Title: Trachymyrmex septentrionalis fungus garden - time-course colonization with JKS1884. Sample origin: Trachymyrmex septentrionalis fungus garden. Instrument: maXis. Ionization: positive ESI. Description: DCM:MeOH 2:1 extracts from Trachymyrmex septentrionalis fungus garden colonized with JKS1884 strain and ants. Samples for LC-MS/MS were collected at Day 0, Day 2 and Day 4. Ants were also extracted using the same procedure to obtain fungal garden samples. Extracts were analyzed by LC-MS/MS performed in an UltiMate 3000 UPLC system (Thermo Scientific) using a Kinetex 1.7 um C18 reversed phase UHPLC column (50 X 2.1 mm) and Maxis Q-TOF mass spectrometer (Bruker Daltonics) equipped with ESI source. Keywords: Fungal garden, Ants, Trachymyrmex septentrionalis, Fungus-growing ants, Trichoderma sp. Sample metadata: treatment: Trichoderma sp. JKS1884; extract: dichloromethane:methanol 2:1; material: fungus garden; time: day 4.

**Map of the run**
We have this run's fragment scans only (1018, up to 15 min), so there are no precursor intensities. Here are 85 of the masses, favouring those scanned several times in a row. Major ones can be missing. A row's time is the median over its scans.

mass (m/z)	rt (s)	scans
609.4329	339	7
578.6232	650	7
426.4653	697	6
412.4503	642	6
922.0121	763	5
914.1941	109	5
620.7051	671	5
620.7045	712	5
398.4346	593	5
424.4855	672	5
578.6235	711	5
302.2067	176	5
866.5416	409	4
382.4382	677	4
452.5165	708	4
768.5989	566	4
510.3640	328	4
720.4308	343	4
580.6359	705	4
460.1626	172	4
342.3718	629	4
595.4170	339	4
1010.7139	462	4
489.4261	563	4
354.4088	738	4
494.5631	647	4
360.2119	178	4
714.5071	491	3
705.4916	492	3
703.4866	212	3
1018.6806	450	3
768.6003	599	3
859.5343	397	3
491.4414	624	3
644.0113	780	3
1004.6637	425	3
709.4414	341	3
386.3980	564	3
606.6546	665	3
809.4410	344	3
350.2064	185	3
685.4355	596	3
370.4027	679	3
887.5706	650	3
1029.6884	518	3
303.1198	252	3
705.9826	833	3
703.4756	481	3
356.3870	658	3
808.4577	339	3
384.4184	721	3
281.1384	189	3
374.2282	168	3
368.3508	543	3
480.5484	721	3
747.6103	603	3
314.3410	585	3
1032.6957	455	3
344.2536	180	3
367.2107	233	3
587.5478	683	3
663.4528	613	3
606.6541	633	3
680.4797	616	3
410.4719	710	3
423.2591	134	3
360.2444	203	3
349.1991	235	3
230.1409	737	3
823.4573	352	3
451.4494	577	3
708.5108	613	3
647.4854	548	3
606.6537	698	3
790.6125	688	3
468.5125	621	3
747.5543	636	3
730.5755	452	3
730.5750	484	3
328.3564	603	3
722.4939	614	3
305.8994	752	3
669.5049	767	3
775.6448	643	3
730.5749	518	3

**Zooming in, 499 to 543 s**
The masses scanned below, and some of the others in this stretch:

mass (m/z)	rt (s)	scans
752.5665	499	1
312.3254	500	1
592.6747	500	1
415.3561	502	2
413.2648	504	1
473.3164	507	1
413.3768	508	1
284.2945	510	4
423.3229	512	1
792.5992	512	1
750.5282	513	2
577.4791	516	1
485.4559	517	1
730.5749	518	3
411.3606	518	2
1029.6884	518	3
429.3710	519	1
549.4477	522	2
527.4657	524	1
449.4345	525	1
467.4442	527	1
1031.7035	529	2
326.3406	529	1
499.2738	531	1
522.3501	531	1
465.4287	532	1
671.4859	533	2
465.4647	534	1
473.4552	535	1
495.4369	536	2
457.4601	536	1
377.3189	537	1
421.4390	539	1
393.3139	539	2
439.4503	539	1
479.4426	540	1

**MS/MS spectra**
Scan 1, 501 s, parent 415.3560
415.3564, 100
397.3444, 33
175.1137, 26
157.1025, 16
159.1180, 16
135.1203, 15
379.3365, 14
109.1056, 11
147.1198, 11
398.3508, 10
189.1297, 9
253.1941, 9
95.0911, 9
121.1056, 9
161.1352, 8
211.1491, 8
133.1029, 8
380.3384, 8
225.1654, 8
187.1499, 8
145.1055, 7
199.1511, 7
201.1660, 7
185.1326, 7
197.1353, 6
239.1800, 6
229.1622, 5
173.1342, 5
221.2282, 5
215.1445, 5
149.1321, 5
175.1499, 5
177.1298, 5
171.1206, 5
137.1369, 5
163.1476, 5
Composition C28H47O2+; not identified further. A better scan would help confirm this.

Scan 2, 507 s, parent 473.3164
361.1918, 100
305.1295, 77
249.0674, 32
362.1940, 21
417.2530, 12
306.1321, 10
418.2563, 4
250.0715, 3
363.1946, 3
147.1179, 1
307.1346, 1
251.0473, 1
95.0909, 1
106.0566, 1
Candidate ion formulas, none certain: C31H41N2O2+, score 0.14.

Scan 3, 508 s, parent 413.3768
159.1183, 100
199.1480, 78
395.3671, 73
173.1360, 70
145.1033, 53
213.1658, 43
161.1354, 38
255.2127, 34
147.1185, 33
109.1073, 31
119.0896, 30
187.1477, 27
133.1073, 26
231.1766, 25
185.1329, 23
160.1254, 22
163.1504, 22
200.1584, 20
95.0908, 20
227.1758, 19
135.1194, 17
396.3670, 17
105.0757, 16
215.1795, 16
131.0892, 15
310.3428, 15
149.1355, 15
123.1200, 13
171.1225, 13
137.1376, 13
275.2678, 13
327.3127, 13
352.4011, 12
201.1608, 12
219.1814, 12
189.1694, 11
Composition C29H49O+; not identified further. Some main peaks are unassigned, so the spectrum may be mixed.

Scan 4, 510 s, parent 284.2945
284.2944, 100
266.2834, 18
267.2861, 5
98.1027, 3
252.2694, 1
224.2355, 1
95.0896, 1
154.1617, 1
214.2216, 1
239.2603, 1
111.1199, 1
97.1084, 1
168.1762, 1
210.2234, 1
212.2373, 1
Composition C18H38NO+; not identified further. A better scan would help confirm this.

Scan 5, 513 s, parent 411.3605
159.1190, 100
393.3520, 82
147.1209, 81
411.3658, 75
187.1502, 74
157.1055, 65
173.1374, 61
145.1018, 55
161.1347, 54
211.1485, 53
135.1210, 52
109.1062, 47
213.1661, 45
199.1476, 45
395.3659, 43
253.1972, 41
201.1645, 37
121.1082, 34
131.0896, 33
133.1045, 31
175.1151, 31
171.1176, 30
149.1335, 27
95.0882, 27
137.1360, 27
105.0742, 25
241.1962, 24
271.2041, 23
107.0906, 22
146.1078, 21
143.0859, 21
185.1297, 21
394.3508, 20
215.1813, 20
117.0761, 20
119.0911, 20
Composition C29H47O+; not identified further. A better scan would help confirm this. Some main peaks are unassigned, so the spectrum may be mixed.

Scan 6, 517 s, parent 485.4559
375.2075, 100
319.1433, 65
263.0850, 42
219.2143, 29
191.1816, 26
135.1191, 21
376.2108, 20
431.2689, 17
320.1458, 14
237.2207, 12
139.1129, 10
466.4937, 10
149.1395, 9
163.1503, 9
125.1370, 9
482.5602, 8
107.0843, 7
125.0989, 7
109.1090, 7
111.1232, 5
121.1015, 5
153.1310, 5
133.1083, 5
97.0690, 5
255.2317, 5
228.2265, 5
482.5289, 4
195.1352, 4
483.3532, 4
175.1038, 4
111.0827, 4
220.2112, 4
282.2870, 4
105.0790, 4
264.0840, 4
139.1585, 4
Low-mass fragments fit 149.1395 C5H17N4O+, 139.1129 C9H15O+, 121.1015 C9H13+.

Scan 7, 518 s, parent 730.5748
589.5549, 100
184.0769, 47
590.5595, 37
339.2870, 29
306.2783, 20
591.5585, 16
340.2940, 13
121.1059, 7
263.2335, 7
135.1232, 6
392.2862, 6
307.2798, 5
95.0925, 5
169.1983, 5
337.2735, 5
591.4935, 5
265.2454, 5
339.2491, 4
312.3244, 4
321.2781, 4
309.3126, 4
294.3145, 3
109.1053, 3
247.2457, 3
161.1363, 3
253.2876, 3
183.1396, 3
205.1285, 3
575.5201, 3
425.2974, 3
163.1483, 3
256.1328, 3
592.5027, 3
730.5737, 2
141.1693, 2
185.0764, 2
Best ion formula, uncertain: C41H81NO7P+. Likely class: Glycerophospholipids. A better scan would help confirm this.
Peaks:
  184.0769 C12H10NO+
  337.2735 C21H37O3+
  589.5549 C39H73O3+
  730.5737 C41H81NO7P+ (precursor)

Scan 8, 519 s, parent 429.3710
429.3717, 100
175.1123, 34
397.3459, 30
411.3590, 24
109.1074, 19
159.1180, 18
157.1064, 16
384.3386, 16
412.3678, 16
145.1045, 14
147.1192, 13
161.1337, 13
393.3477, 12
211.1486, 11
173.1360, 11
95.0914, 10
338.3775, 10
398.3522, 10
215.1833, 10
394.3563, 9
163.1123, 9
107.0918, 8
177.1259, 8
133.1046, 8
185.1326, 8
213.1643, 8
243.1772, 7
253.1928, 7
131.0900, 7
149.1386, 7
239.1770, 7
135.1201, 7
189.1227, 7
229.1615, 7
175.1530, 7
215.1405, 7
C29H49O2+; most likely C29H48O2 as [M+H]+. No structure assigned.

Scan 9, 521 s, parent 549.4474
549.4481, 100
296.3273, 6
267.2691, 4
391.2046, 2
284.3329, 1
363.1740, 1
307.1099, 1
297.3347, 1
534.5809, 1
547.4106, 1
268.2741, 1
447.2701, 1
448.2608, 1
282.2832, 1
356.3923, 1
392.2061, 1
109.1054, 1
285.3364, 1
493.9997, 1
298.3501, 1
Composition C32H62NaO5+; not identified further. Another ion of the same compound would help confirm this.

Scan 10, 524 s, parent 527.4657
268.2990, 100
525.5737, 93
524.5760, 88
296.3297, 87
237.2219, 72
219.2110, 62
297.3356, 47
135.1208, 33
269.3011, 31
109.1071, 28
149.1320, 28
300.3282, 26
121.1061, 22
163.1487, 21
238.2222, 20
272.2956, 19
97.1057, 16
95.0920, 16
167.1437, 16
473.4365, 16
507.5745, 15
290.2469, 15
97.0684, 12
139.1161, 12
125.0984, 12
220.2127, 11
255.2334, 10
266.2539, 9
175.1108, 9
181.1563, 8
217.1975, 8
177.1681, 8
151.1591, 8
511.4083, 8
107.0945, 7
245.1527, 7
C32H63O5+; most likely C32H62O5 as [M+H]+. No structure assigned. Some main peaks are unassigned, so the spectrum may be mixed.

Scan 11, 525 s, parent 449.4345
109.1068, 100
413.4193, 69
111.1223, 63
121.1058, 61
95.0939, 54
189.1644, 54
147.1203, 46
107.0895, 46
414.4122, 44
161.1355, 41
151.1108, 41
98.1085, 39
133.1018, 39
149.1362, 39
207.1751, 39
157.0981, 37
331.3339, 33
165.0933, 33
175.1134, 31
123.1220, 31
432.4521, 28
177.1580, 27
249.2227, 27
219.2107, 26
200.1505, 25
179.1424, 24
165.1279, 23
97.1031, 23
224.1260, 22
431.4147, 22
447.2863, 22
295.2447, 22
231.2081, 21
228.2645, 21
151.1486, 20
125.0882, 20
Low-mass fragments fit 151.1486 C11H19+, 133.1018 C10H13+.

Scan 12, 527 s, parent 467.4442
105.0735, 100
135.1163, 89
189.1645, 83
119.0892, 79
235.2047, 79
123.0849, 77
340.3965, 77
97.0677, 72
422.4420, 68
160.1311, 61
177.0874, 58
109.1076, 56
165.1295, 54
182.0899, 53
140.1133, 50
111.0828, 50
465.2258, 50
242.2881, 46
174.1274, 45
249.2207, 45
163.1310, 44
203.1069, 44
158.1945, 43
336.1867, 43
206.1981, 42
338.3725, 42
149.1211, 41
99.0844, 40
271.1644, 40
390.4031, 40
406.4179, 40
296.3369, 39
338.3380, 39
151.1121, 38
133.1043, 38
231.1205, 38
Best ion formula, uncertain: C30H59O3+. A better scan would help confirm this.

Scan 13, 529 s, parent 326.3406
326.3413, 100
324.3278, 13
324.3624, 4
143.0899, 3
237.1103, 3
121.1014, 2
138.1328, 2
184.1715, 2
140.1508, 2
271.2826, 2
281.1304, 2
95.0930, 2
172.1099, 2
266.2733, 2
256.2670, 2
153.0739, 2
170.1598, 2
Best ion formula, uncertain: C21H44NO+. A better scan would help confirm this.

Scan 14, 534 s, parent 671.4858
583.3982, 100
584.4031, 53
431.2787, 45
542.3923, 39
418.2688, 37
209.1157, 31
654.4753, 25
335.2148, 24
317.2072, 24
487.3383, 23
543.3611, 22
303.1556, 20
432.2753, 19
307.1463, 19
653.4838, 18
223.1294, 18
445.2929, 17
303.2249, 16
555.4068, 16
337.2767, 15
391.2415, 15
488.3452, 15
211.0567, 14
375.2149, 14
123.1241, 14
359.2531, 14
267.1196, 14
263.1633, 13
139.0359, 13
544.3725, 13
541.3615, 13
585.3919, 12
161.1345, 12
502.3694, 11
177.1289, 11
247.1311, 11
Best ion formula, uncertain: C39H68NaO7+. Another ion of the same compound would help confirm this.

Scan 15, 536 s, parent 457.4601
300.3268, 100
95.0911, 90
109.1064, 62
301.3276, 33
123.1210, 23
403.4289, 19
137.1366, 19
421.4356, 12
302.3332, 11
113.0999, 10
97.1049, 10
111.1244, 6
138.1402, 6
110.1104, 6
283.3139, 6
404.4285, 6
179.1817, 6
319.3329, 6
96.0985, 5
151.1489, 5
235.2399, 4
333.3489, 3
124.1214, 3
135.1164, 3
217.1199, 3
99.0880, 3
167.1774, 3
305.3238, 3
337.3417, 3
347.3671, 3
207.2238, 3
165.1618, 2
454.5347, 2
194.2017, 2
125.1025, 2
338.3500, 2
Best ion formula, uncertain: C29H61O3+. Another ion of the same compound would help confirm this. Some main peaks are unassigned, so the spectrum may be mixed.

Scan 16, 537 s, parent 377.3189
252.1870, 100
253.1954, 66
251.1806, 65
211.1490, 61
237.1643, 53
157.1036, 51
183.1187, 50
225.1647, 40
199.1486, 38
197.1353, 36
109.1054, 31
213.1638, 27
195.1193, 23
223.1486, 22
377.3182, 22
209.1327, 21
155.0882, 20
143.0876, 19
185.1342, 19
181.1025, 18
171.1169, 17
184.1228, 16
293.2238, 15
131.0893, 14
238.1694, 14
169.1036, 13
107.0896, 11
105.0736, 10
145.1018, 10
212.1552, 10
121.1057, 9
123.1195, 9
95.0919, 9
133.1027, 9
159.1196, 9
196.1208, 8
Best ion formula, uncertain: C28H41+.
Possible structures (probability):
  CC(C)C(C)C=CC(C)C1CC=C2C3=C(CCC21C)C1(C)CCC(O)CC1=CC3 as [M+H-H2O]+ (0.08)
  CC(C)C(C)C=CC(C)C1CCC2C3=CC=C4C=CCCC4(C)C3=CCC21C as [M+H]+ (0.07)
  other (0.85)
Peaks:
  133.1027 C10H13+
  145.1018 C11H13+
  171.1169 C13H15+
  181.1025 C14H13+
  183.1187 C14H15+
  185.1342 C14H17+
  199.1486 C15H19+
  209.1327 C16H17+
  211.1490 C16H19+
  213.1638 C16H21+
  223.1486 C17H19+
  225.1647 C17H21+
  237.1643 C18H21+
  251.1806 C19H23+
  252.1870 C19H24+•
  253.1954 C19H25+
  377.3182 C28H41+ (precursor)

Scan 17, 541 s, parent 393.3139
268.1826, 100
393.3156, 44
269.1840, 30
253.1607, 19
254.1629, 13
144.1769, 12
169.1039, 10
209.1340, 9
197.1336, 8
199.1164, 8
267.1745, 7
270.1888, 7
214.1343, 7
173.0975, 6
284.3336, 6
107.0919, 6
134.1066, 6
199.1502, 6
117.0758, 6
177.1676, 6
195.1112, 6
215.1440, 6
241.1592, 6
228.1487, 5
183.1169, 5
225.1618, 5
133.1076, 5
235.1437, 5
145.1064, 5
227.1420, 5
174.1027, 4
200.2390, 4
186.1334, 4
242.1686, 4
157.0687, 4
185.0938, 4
Best ion formula, uncertain: C28H41O+. A better scan would help confirm this.
Peaks:
  173.0975 C12H13O+
  183.1169 C14H15+
  197.1336 C15H17+
  199.1502 C15H19+
  209.1340 C16H17+
  215.1440 C15H19O+
  241.1592 C17H21O+
  253.1607 C18H21O+
  267.1745 C19H23O+
  268.1826 C19H24O+•
  393.3156 C28H41O+ (precursor)

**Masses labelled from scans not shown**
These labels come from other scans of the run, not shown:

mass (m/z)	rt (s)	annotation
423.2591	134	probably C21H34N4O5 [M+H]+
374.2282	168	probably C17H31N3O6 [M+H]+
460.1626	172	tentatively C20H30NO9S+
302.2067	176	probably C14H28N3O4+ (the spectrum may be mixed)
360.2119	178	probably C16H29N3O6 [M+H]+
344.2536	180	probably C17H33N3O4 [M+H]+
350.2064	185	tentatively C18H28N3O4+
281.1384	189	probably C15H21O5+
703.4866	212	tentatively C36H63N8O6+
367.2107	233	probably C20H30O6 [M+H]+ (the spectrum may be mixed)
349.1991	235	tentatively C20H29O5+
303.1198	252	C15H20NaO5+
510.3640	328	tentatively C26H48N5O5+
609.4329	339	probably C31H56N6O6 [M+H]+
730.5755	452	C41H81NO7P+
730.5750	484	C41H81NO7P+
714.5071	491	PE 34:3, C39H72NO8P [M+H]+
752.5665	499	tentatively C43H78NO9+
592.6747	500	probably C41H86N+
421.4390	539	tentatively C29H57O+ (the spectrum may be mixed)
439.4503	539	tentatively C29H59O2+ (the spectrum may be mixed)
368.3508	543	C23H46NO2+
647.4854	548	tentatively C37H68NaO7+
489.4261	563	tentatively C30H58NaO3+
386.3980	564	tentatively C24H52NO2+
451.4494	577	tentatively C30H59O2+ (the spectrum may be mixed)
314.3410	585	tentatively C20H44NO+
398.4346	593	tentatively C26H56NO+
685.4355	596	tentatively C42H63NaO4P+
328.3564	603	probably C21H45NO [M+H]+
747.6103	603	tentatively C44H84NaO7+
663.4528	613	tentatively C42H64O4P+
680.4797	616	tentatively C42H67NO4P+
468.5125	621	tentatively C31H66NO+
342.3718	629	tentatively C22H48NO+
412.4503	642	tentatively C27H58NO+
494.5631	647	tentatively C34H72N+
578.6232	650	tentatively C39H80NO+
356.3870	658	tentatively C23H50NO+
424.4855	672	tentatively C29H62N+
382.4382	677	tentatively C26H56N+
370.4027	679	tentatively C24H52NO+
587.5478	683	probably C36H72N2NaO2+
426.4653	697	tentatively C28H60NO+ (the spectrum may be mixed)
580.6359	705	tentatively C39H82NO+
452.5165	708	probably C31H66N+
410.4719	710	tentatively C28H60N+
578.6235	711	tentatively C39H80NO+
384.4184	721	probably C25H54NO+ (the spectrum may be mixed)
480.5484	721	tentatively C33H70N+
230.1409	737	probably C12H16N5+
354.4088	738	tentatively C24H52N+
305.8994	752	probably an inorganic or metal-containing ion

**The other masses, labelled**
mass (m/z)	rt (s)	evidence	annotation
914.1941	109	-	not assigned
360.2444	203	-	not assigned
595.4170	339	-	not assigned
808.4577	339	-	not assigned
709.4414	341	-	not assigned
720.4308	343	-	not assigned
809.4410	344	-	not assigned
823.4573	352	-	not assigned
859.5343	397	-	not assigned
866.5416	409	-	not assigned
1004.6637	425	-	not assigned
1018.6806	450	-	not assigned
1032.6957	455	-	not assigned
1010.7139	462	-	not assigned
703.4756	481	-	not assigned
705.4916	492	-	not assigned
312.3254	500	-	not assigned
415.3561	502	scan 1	probably C28H47O2+
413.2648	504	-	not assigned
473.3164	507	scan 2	not assigned
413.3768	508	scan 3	probably C29H49O+ (the spectrum may be mixed)
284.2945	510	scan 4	probably C18H38NO+
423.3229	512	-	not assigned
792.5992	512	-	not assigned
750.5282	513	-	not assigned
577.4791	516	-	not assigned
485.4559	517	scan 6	not assigned
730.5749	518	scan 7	tentatively C41H81NO7P+
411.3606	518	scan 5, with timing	probably [M+H-H2O]+ of the molecule that gives 429.3710 (C29H48O2)
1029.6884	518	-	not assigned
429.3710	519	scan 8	probably C29H48O2 [M+H]+
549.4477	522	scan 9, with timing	probably [M+Na]+ of the molecule that gives 527.4657 (C32H62O5)
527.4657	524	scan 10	probably C32H62O5 [M+H]+ (the spectrum may be mixed)
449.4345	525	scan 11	not assigned
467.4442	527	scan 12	tentatively C30H59O3+
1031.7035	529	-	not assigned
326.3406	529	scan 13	tentatively C21H44NO+
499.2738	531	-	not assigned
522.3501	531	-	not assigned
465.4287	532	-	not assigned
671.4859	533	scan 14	tentatively C39H68NaO7+
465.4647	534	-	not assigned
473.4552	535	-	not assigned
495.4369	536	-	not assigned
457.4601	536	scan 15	tentatively C29H61O3+ (the spectrum may be mixed)
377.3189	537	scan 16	tentatively C28H41+
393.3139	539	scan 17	tentatively C28H41O+
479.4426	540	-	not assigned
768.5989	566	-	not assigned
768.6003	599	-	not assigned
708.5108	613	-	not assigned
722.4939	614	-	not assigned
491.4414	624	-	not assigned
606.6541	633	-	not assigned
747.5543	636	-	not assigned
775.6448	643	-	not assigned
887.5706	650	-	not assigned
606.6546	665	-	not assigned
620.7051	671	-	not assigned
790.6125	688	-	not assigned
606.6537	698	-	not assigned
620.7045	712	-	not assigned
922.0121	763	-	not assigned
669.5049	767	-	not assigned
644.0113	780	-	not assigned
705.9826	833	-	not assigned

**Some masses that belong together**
- At 519 s, 2 masses probably come from one molecule, C29H48O2: 429.3710 [M+H]+ and 411.3606 [M+H-H2O]+.
- At 524 s, 2 masses probably come from one molecule, C32H62O5: 527.4657 [M+H]+ and 549.4477 [M+Na]+.